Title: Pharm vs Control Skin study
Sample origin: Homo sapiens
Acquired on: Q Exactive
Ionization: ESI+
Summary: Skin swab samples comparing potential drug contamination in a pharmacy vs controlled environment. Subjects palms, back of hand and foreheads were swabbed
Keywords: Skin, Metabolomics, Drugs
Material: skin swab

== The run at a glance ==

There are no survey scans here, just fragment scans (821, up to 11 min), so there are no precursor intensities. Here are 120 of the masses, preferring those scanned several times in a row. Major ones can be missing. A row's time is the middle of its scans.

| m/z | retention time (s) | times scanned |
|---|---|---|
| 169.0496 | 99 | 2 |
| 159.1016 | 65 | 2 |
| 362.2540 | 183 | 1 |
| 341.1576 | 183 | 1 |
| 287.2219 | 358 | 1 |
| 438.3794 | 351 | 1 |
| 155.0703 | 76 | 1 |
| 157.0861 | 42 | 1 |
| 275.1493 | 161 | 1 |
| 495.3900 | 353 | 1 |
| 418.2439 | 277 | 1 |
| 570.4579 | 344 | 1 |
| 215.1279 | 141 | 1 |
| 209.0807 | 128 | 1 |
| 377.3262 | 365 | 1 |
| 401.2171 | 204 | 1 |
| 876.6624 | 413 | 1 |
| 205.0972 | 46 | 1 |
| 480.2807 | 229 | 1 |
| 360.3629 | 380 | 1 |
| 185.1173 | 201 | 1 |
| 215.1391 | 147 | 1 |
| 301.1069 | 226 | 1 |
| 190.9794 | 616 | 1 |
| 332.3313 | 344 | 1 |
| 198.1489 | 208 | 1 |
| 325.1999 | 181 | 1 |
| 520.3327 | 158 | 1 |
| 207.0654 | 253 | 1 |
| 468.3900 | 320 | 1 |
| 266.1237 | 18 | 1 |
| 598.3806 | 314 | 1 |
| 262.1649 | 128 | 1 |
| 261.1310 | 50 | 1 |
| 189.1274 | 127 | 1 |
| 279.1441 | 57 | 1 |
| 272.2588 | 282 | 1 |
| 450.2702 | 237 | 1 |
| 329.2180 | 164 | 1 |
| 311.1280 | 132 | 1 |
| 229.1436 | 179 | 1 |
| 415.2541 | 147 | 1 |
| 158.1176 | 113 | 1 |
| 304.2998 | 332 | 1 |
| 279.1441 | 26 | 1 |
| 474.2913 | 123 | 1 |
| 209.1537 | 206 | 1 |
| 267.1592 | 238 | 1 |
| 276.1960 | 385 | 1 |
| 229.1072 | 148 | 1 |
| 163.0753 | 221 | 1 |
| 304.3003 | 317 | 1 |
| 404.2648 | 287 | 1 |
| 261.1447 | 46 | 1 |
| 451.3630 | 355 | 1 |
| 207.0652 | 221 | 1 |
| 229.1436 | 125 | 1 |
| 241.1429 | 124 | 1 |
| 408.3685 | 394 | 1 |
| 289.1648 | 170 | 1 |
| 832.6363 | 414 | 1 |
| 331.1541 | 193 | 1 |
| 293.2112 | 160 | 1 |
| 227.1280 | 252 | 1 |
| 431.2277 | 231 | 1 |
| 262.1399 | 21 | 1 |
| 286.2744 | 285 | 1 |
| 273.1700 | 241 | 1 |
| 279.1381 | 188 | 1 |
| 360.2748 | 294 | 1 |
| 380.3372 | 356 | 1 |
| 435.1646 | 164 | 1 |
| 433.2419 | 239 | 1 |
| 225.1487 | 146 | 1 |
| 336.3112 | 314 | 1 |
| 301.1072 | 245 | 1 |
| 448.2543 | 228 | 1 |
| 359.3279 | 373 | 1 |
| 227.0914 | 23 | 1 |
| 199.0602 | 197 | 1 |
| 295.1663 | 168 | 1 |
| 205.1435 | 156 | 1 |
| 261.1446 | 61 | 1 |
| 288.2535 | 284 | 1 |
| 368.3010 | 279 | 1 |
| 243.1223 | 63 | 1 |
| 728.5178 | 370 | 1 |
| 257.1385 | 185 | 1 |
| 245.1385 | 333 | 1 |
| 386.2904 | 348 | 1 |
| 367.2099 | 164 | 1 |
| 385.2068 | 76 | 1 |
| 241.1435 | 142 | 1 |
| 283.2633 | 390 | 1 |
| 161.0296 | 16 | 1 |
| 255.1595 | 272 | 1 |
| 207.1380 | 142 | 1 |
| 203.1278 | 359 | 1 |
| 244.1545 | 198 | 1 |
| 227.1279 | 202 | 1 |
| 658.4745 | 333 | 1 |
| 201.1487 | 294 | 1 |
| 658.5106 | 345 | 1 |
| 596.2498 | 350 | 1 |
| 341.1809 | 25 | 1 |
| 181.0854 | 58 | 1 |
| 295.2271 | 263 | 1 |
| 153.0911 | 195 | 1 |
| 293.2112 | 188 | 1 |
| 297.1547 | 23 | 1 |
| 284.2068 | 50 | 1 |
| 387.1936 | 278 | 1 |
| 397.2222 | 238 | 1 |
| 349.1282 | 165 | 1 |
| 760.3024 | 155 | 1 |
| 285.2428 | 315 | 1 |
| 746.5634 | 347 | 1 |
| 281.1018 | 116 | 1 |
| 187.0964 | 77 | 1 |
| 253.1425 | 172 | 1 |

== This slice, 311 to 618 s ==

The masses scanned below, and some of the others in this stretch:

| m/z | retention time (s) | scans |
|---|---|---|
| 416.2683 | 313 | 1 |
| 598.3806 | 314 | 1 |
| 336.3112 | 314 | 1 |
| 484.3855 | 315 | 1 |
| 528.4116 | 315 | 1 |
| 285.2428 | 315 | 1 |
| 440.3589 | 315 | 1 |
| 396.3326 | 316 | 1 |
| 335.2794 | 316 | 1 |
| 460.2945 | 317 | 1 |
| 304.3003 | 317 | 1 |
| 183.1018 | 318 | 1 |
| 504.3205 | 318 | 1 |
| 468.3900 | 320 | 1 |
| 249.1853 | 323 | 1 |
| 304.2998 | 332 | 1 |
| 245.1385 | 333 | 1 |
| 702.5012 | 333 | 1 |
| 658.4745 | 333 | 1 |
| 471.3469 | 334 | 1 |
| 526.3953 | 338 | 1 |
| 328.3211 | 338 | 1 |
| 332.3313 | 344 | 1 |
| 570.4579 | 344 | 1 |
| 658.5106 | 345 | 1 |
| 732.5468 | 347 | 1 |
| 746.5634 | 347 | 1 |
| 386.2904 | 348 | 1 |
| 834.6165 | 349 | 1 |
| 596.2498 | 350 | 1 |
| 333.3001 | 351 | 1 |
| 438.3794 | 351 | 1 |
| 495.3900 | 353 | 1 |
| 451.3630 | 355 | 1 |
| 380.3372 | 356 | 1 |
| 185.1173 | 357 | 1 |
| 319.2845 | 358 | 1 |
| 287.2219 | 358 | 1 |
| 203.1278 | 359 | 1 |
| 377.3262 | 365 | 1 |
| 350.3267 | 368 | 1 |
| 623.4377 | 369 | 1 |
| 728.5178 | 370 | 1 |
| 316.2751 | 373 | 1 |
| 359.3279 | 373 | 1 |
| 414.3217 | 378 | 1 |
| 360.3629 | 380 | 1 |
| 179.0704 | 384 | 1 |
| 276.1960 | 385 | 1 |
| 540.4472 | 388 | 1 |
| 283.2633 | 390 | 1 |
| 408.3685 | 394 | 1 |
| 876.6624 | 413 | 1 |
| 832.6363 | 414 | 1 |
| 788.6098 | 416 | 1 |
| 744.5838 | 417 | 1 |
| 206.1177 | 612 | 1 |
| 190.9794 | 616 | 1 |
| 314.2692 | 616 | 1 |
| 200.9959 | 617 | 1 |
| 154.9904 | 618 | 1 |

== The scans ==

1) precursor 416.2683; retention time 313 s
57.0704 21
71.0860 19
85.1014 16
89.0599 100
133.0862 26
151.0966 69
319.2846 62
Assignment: [M+NH4]+ of C18H38O7S; a weak lead is 2-[2-(2-dodecoxyethoxy)ethoxy]ethyl hydrogen sulfate, CCCCCCCCCCCCOCCOCCOCCOS(=O)(=O)O or something close to it. Estimated probability 0.69. Class: Organic sulfuric acids and derivatives.
Peak formulas, by exact mass: 319.2846 = C18H39O4+ (loss of H3NO3S); 151.0966 = C6H15O4+; 133.0862 = C6H13O3+; 89.0599 = C4H9O2+; 85.1014 = C6H13+; 71.0860 = C5H11+; 57.0704 = C4H9+

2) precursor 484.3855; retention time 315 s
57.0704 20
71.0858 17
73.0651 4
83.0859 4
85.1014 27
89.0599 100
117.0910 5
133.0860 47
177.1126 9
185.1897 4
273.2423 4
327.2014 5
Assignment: [M+NH4]+ of C24H50O8; a weak lead is CCCCCCCCCCOCCOCCOCCOCCOCCOCCOCCO or something close to it. Estimated probability 0.67.
Peak formulas, by exact mass: 327.2014 = C14H31O8+ (loss of C10H23N); 185.1897 = C12H25O+; 177.1126 = C8H17O4+; 133.0860 = C6H13O3+; 117.0910 = C6H13O2+; 89.0599 = C4H9O2+; 85.1014 = C6H13+; 83.0859 = C6H11+; 73.0651 = C4H9O+; 71.0858 = C5H11+; 57.0704 = C4H9+

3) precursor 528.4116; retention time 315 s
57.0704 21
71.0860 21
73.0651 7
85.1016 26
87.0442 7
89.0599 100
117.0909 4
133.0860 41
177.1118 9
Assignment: [M+NH4]+ of C26H54O9; probably CCCCCCCCCCOCCOCCOCCOCCOCCOCCOCCOCCO or a near isomer. Estimated probability 0.71.
Peak formulas, by exact mass: 177.1118 = C8H17O4+; 133.0860 = C6H13O3+; 117.0909 = C6H13O2+; 89.0599 = C4H9O2+; 87.0442 = C4H7O2+; 85.1016 = C6H13+; 73.0651 = C4H9O+; 71.0860 = C5H11+; 57.0704 = C4H9+

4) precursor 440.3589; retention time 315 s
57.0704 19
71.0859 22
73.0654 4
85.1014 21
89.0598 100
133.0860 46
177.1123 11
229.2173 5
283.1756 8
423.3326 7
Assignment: [M+NH4]+ of C22H46O7; a weak lead is CCCCCCCCCCOCCOCCOCCOCCOCCOCCO or something close to it. Estimated probability 0.64.
Peak formulas, by exact mass: 423.3326 = C22H47O7+ (loss of NH3); 283.1756 = C12H27O7+ (loss of C10H23N); 229.2173 = C14H29O2+; 177.1123 = C8H17O4+; 133.0860 = C6H13O3+; 89.0598 = C4H9O2+; 85.1014 = C6H13+; 73.0654 = C4H9O+; 71.0859 = C5H11+; 57.0704 = C4H9+

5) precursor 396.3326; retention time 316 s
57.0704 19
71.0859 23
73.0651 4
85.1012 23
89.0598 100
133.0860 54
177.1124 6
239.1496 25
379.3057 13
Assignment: [M+NH4]+ of C20H42O6; a weak lead is 2-[2-[2-[2-(2-decoxyethoxy)ethoxy]ethoxy]ethoxy]ethanol, CCCCCCCCCCOCCOCCOCCOCCOCCO or something close to it. Estimated probability 0.52.
Peak formulas, by exact mass: 379.3057 = C20H43O6+ (loss of NH3); 239.1496 = C10H23O6+ (loss of C10H23N); 177.1124 = C8H17O4+; 133.0860 = C6H13O3+; 89.0598 = C4H9O2+; 85.1012 = C6H13+; 73.0651 = C4H9O+; 71.0859 = C5H11+; 57.0704 = C4H9+

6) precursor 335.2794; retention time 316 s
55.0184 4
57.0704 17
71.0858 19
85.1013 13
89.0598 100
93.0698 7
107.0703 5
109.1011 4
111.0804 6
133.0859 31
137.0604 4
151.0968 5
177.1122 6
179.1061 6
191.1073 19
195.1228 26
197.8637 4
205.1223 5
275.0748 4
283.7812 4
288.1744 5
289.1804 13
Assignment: [M+H]+ of C18H38O5; a weak lead is 2-[2-[2-(2-decoxyethoxy)ethoxy]ethoxy]ethanol, CCCCCCCCCCOCCOCCOCCOCCO or something close to it. Estimated probability 0.66.
Peak formulas, by exact mass: 195.1228 = C8H19O5+ (loss of C10H20); 151.0968 = C6H15O4+ (loss of C12H24O); 111.0804 = C7H11O+; 109.1011 = C8H13+; 107.0703 = C4H11O3+; 93.0698 = C7H9+; 85.1013 = C6H13+; 71.0858 = C5H11+; 57.0704 = C4H9+; 55.0184 = C3H3O+

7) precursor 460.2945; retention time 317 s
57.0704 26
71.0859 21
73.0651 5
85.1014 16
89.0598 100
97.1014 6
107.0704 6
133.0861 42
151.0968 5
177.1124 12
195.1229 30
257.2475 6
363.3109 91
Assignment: [M+NH4]+ of C20H42O8S; probably CCCCCCCCCCCCOCCOCCOCCOCCOS(=O)(=O)O or a near isomer. Estimated probability 0.74.
Peak formulas, by exact mass: 363.3109 = C20H43O5+ (loss of H3NO3S); 257.2475 = C16H33O2+; 195.1229 = C8H19O5+; 177.1124 = C8H17O4+; 151.0968 = C6H15O4+; 133.0861 = C6H13O3+; 107.0704 = C4H11O3+; 97.1014 = C7H13+; 89.0598 = C4H9O2+; 85.1014 = C6H13+; 73.0651 = C4H9O+; 71.0859 = C5H11+; 57.0704 = C4H9+

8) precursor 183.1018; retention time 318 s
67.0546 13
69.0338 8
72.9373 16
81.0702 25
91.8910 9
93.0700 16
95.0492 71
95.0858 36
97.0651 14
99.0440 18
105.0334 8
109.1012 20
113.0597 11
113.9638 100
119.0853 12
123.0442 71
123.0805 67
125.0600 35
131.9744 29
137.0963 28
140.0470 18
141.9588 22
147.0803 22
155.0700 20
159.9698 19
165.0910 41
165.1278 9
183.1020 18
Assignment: C10H15O3+; most likely C10H14O3 as [M+H]+. No structure assigned. Estimated probability 0.80.
Peak formulas, by exact mass: 183.1020 = C10H15O3+ precursor; 165.0910 = C10H13O2+ (loss of H2O); 155.0700 = C8H11O3+ (loss of C2H4); 147.0803 = C10H11O+ (loss of 2 H2O); 140.0470 = C7H8O3+•; 137.0963 = C9H13O+ (loss of CH2O2); 125.0600 = C7H9O2+ (loss of C3H6O); 123.0805 = C8H11O+ (loss of C2H4O2); 123.0442 = C7H7O2+ (loss of C3H8O); 119.0853 = C9H11+ (loss of CH2O2 + H2O); 113.0597 = C6H9O2+ (loss of C4H6O); 109.1012 = C8H13+ (loss of C2H2O3); 105.0334 = C7H5O+; 99.0440 = C5H7O2+ (loss of C5H8O); 97.0651 = C6H9O+ (loss of C4H6O2); 95.0858 = C7H11+ (loss of C3H4O3); 95.0492 = C6H7O+ (loss of C4H8O2); 93.0700 = C7H9+ (loss of C3H6O3); 81.0702 = C6H9+ (loss of C4H6O3); 69.0338 = C4H5O+ (loss of C6H10O2); 67.0546 = C5H7+ (loss of C5H8O3)

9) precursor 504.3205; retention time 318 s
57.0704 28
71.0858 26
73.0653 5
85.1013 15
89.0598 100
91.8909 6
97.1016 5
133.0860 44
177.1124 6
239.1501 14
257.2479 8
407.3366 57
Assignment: [M+NH4]+ of C22H46O9S; probably C12-alkyl-5-ethoxy-sulfate, CCCCCCCCCCCCOCCOCCOCCOCCOCCOS(=O)(=O)O or a near isomer. Estimated probability 0.72.
Peak formulas, by exact mass: 407.3366 = C22H47O6+ (loss of H3NO3S); 257.2479 = C16H33O2+; 239.1501 = C10H23O6+; 177.1124 = C8H17O4+; 133.0860 = C6H13O3+; 97.1016 = C7H13+; 89.0598 = C4H9O2+; 85.1013 = C6H13+; 73.0653 = C4H9O+; 71.0858 = C5H11+; 57.0704 = C4H9+

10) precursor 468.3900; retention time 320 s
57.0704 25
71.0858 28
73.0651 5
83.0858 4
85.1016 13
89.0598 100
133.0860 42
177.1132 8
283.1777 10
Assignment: [M+NH4]+ of C24H50O7; a weak lead is Hexaethylene glycol monododecyl ether, CCCCCCCCCCCCOCCOCCOCCOCCOCCOCCO or something close to it. Estimated probability 0.56.
Peak formulas, by exact mass: 85.1016 = C6H13+; 83.0858 = C6H11+; 73.0651 = C4H9O+; 71.0858 = C5H11+; 57.0704 = C4H9+

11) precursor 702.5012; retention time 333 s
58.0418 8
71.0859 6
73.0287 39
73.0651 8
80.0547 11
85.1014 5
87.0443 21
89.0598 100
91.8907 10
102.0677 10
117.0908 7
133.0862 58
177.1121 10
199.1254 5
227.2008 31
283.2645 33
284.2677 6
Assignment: [M+NH4]+ of C34H68O13; a weak lead is CCCCCCCCCCCC(=O)OCCOCCOCCOCCOCCOCCOCCOCCOCCOCCOCCO or something close to it. A better scan would help confirm this. Estimated probability 0.60.
Peak formulas, by exact mass: 227.2008 = C14H27O2+; 177.1121 = C8H17O4+; 133.0862 = C6H13O3+; 117.0908 = C6H13O2+; 89.0598 = C4H9O2+; 87.0443 = C4H7O2+; 85.1014 = C6H13+; 73.0651 = C4H9O+; 73.0287 = C3H5O2+; 71.0859 = C5H11+

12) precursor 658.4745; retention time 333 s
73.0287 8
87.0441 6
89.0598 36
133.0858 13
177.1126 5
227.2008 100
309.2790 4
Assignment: [M+NH4]+ of C32H64O12; a weak lead is CCCCCCCCCCCC(=O)OCCOCCOCCOCCOCCOCCOCCOCCOCCOCCO or something close to it. Estimated probability 0.51.
Peak formulas, by exact mass: 309.2790 = C20H37O2+; 227.2008 = C14H27O2+; 177.1126 = C8H17O4+; 133.0858 = C6H13O3+; 89.0598 = C4H9O2+; 87.0441 = C4H7O2+; 73.0287 = C3H5O2+

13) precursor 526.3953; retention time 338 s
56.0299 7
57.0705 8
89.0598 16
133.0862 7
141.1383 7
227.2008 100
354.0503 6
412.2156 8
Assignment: [M+NH4]+ of C26H52O9; probably CCCCCCCCCCCC(=O)OCCOCCOCCOCCOCCOCCOCCO or a near isomer. Estimated probability 0.72.
Peak formulas, by exact mass: 227.2008 = C14H27O2+; 133.0862 = C6H13O3+; 89.0598 = C4H9O2+; 57.0705 = C4H9+

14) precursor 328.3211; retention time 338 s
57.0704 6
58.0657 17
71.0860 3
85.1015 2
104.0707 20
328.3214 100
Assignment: [M+H]+ of C20H41NO2; probably carboxymethyl-hexadecyl-dimethylazanium, CCCCCCCCCCCCCCCC[N+](C)(C)CC(=O)[O-] or a near isomer. Estimated probability 0.81.
Peak formulas, by exact mass: 328.3214 = C20H42NO2+ precursor; 104.0707 = C4H10NO2+; 85.1015 = C6H13+; 71.0860 = C5H11+; 58.0657 = C3H8N+; 57.0704 = C4H9+

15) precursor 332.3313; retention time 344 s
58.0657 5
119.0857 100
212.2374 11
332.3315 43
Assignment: [M]+ of C23H42N; probably dodecyl-[(4-ethylphenyl)methyl]-dimethylazanium, CCCCCCCCCCCC[N+](C)(C)Cc1ccc(CC)cc1 or a near isomer. Estimated probability 0.72.
Peak formulas, by exact mass: 332.3315 = C23H42N+ precursor; 212.2374 = C14H30N+ (loss of C9H12); 119.0857 = C9H11+; 58.0657 = C3H8N+

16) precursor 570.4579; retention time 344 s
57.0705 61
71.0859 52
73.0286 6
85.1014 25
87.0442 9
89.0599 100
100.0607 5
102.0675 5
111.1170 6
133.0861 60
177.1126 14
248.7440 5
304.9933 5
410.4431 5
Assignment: [M+NH4]+ of C29H60O9; a weak lead is CCCCCCCCCCCCCOCCOCCOCCOCCOCCOCCOCCOCCO or something close to it. Estimated probability 0.54.
Peak formulas, by exact mass: 177.1126 = C8H17O4+; 133.0861 = C6H13O3+; 111.1170 = C8H15+; 89.0599 = C4H9O2+; 87.0442 = C4H7O2+; 85.1014 = C6H13+; 73.0286 = C3H5O2+; 71.0859 = C5H11+; 57.0705 = C4H9+

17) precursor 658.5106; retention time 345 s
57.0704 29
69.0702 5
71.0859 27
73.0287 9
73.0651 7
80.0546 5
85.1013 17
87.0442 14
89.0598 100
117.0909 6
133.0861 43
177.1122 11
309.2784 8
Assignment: [M+NH4]+ of C33H68O11; a weak lead is C13-Alcohol-10-ethoxylate, CCCCCCCCCCCCCOCCOCCOCCOCCOCCOCCOCCOCCOCCOCCO or something close to it. Estimated probability 0.52. Class: Organooxygen compounds.
Candidates for C33H68O11 [M+NH4]+, with the chance of each: C13-Alcohol-10-ethoxylate, CCCCCCCCCCCCCOCCOCCOCCOCCOCCOCCOCCOCCOCCOCCO (0.38); CC(C)CCCCCCCCCCOCCOCCOCCOCCOCCOCCOCCOCCOCCOCCO (0.04); none of these (0.58)
Peak formulas, by exact mass: 309.2784 = C20H37O2+; 177.1122 = C8H17O4+; 133.0861 = C6H13O3+; 117.0909 = C6H13O2+; 89.0598 = C4H9O2+; 87.0442 = C4H7O2+; 85.1013 = C6H13+; 73.0651 = C4H9O+; 73.0287 = C3H5O2+; 71.0859 = C5H11+; 69.0702 = C5H9+; 57.0704 = C4H9+

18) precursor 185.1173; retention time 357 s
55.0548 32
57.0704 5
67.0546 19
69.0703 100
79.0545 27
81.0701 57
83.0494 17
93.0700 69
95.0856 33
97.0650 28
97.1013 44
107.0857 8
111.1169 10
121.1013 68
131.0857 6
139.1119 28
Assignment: The ion is C10H17O3+. Estimated probability 1.00.
Peak formulas, by exact mass: 139.1119 = C9H15O+ (loss of CH2O2); 131.0857 = C10H11+ (loss of 3 H2O); 121.1013 = C9H13+ (loss of CH2O2 + H2O); 111.1169 = C8H15+ (loss of C2H2O3); 107.0857 = C8H11+ (loss of C2H6O3); 97.1013 = C7H13+ (loss of C3H4O3); 97.0650 = C6H9O+ (loss of C4H8O2); 95.0856 = C7H11+ (loss of C3H6O3); 93.0700 = C7H9+ (loss of C3H8O3); 83.0494 = C5H7O+ (loss of C5H10O2); 81.0701 = C6H9+ (loss of C4H8O3); 79.0545 = C6H7+ (loss of C4H10O3); 69.0703 = C5H9+ (loss of C5H8O3); 67.0546 = C5H7+ (loss of C5H10O3); 57.0704 = C4H9+ (loss of C6H8O3); 55.0548 = C4H7+ (loss of C6H10O3)

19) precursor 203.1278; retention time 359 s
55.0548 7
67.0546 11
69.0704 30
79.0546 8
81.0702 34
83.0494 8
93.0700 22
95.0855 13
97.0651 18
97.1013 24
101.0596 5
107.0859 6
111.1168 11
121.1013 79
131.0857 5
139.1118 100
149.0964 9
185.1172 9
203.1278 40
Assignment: Sebacic acid, C10H18O4, [M+H]+, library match (level 2). SMILES O=C(O)CCCCCCCCC(=O)O.
Peak formulas, by exact mass: 203.1278 = C10H19O4+ precursor; 149.0964 = C10H13O+ (loss of 3 H2O); 139.1118 = C9H15O+ (loss of CH2O2 + H2O); 131.0857 = C10H11+; 121.1013 = C9H13+; 111.1168 = C8H15+ (loss of C2H4O4); 107.0859 = C8H11+; 97.1013 = C7H13+ (loss of C3H6O4); 97.0651 = C6H9O+ (loss of C4H10O3); 95.0855 = C7H11+ (loss of C3H8O4); 93.0700 = C7H9+; 83.0494 = C5H7O+ (loss of C5H12O3); 81.0702 = C6H9+ (loss of C4H10O4); 79.0546 = C6H7+; 69.0704 = C5H9+ (loss of C5H10O4); 67.0546 = C5H7+ (loss of C5H12O4); 55.0548 = C4H7+ (loss of C6H12O4)

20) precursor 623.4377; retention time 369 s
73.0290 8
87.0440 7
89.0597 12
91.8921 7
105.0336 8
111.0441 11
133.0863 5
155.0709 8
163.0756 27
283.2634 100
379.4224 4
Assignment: By mass alone: 111.0441 C6H7O2+, 89.0597 C4H9O2+, 87.0440 C4H7O2+. Candidate ion formulas, none certain: C32H63O11+, score 0.27. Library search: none.

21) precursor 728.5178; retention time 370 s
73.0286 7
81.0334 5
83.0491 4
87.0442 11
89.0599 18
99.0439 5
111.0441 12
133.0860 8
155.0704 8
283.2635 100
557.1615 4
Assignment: [M+NH4]+ of C36H70O13; a weak lead is CCCCCCCCCCCCCCCC(=O)OCCOCCOCCOCCOCCOCCOCCOCCOCCOCC(=O)O or something close to it. Estimated probability 0.63.
Peak formulas, by exact mass: 283.2635 = C18H35O2+; 155.0704 = C8H11O3+; 133.0860 = C6H13O3+; 111.0441 = C6H7O2+; 99.0439 = C5H7O2+; 89.0599 = C4H9O2+; 87.0442 = C4H7O2+; 83.0491 = C5H7O+; 81.0334 = C5H5O+; 73.0286 = C3H5O2+

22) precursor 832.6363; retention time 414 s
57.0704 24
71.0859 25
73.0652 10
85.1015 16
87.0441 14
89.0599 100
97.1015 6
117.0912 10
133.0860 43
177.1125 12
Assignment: [M+NH4]+ of C42H86O14; a weak lead is CCCCCCCCCCCCCCCCOCCOCCOCCOCCOCCOCCOCCOCCOCCOCCOCCOCCOCCO or something close to it. Estimated probability 0.55. Class: Organooxygen compounds.
Peak formulas, by exact mass: 177.1125 = C8H17O4+; 133.0860 = C6H13O3+; 117.0912 = C6H13O2+; 97.1015 = C7H13+; 89.0599 = C4H9O2+; 87.0441 = C4H7O2+; 85.1015 = C6H13+; 73.0652 = C4H9O+; 71.0859 = C5H11+; 57.0704 = C4H9+

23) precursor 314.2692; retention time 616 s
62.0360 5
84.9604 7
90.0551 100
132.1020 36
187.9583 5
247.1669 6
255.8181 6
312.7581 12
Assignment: [M+H]+ of C18H35NO3; a weak lead is 2-(pentadecanoylamino)propanoic acid, CCCCCCCCCCCCCCC(=O)NC(C)C(=O)O or something close to it. Estimated probability 0.61.
Candidates for C18H35NO3 [M+H]+, with the chance of each: 2-(pentadecanoylamino)propanoic acid, CCCCCCCCCCCCCCC(=O)NC(C)C(=O)O (0.11); propan-2-yl 2-[dodecanoyl(methyl)amino]acetate, CCCCCCCCCCCC(=O)N(C)CC(=O)OC(C)C (0.07); none of these (0.82)
Peak formulas, by exact mass: 132.1020 = C6H14NO2+ (loss of C12H22O); 90.0551 = C3H8NO2+

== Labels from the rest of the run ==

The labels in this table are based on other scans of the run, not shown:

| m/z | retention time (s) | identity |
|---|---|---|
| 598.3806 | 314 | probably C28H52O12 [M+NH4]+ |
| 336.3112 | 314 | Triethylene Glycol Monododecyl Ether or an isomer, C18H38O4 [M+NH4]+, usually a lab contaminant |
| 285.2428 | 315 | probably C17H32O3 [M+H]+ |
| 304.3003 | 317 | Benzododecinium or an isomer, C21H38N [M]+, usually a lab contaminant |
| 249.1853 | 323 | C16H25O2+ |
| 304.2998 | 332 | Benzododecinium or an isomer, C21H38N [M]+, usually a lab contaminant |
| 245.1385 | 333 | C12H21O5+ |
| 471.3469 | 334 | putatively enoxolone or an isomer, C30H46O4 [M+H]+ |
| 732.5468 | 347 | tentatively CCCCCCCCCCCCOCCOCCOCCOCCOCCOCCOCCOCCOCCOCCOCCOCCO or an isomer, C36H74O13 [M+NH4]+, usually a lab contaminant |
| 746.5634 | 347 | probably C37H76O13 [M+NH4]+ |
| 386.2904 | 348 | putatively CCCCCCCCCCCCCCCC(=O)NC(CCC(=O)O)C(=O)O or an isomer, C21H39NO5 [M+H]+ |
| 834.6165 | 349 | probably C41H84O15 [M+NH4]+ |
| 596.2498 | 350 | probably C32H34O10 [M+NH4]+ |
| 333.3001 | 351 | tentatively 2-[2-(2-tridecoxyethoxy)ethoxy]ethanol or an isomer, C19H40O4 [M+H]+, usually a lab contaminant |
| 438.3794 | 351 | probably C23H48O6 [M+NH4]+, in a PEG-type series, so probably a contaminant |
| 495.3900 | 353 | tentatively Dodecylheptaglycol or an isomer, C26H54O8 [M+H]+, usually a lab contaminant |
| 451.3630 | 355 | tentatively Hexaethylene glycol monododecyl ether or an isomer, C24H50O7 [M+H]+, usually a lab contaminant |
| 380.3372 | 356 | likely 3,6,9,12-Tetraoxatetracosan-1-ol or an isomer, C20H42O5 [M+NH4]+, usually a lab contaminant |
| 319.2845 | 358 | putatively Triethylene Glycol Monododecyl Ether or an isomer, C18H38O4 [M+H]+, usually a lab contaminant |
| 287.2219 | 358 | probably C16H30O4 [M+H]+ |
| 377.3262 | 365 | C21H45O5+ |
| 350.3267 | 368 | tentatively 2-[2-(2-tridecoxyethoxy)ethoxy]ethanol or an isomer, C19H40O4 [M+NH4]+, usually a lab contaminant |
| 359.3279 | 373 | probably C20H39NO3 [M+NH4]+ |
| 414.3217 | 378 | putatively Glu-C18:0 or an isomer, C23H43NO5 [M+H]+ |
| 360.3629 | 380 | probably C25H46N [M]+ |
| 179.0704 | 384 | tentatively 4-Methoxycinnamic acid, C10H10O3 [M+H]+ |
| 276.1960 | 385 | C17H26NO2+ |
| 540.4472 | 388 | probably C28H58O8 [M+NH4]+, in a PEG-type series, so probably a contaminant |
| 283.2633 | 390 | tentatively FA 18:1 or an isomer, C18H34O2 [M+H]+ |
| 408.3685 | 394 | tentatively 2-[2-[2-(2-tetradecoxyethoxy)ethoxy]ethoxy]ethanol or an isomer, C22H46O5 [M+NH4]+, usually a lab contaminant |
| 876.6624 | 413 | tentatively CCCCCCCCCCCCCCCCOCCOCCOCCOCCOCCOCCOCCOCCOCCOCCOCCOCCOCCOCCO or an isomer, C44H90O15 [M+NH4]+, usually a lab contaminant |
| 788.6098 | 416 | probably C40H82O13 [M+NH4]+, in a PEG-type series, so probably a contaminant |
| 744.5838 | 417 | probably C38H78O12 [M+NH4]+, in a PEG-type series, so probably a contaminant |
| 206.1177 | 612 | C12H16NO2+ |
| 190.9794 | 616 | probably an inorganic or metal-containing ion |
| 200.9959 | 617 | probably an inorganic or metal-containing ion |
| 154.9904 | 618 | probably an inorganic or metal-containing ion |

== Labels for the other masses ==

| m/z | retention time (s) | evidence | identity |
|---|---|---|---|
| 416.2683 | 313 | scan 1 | tentatively 2-[2-(2-dodecoxyethoxy)ethoxy]ethyl hydrogen sulfate or an isomer, C18H38O7S [M+NH4]+, usually a lab contaminant |
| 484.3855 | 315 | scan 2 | tentatively CCCCCCCCCCOCCOCCOCCOCCOCCOCCOCCO or an isomer, C24H50O8 [M+NH4]+, usually a lab contaminant |
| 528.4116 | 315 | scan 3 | likely CCCCCCCCCCOCCOCCOCCOCCOCCOCCOCCOCCO or an isomer, C26H54O9 [M+NH4]+, usually a lab contaminant |
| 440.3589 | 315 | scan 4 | tentatively CCCCCCCCCCOCCOCCOCCOCCOCCOCCO or an isomer, C22H46O7 [M+NH4]+, usually a lab contaminant |
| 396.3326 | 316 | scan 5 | tentatively 2-[2-[2-[2-(2-decoxyethoxy)ethoxy]ethoxy]ethoxy]ethanol or an isomer, C20H42O6 [M+NH4]+, usually a lab contaminant |
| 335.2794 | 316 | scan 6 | tentatively 2-[2-[2-(2-decoxyethoxy)ethoxy]ethoxy]ethanol or an isomer, C18H38O5 [M+H]+, usually a lab contaminant |
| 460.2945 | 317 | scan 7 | likely CCCCCCCCCCCCOCCOCCOCCOCCOS(=O)(=O)O or an isomer, C20H42O8S [M+NH4]+, usually a lab contaminant |
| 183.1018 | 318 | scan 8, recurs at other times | probably C10H14O3 [M+H]+ (perhaps background, or a peak's tail) |
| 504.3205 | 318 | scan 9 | likely C12-alkyl-5-ethoxy-sulfate or an isomer, C22H46O9S [M+NH4]+, usually a lab contaminant |
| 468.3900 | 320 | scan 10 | tentatively Hexaethylene glycol monododecyl ether or an isomer, C24H50O7 [M+NH4]+, usually a lab contaminant |
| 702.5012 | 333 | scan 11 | tentatively CCCCCCCCCCCC(=O)OCCOCCOCCOCCOCCOCCOCCOCCOCCOCCOCCO or an isomer, C34H68O13 [M+NH4]+, usually a lab contaminant |
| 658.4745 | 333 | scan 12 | tentatively CCCCCCCCCCCC(=O)OCCOCCOCCOCCOCCOCCOCCOCCOCCOCCO or an isomer, C32H64O12 [M+NH4]+, usually a lab contaminant |
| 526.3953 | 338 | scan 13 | likely CCCCCCCCCCCC(=O)OCCOCCOCCOCCOCCOCCOCCO or an isomer, C26H52O9 [M+NH4]+, usually a lab contaminant |
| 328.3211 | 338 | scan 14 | likely carboxymethyl-hexadecyl-dimethylazanium or an isomer, C20H41NO2 [M+H]+, usually a lab contaminant |
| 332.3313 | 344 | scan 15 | likely dodecyl-[(4-ethylphenyl)methyl]-dimethylazanium or an isomer, C23H42N [M]+, usually a lab contaminant |
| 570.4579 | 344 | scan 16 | tentatively CCCCCCCCCCCCCOCCOCCOCCOCCOCCOCCOCCOCCO or an isomer, C29H60O9 [M+NH4]+, usually a lab contaminant |
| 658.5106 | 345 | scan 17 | tentatively C13-Alcohol-10-ethoxylate or an isomer, C33H68O11 [M+NH4]+, usually a lab contaminant |
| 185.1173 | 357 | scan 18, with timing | probably [M+H-H2O]+ of the molecule that gives 203.1278 (putatively Sebacic acid) |
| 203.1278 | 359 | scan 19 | putatively Sebacic acid, C10H18O4 [M+H]+ |
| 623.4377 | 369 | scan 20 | unassigned |
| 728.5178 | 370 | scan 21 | tentatively CCCCCCCCCCCCCCCC(=O)OCCOCCOCCOCCOCCOCCOCCOCCOCCOCC(=O)O or an isomer, C36H70O13 [M+NH4]+, usually a lab contaminant |
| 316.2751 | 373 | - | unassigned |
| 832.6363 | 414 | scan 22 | tentatively CCCCCCCCCCCCCCCCOCCOCCOCCOCCOCCOCCOCCOCCOCCOCCOCCOCCOCCO or an isomer, C42H86O14 [M+NH4]+, usually a lab contaminant |
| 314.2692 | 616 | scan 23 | tentatively 2-(pentadecanoylamino)propanoic acid or an isomer, C18H35NO3 [M+H]+ |

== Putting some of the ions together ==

- At 359 s, 2 masses probably come from one molecule, putatively Sebacic acid (C10H18O4): 203.1278 [M+H]+ and 185.1173 [M+H-H2O]+.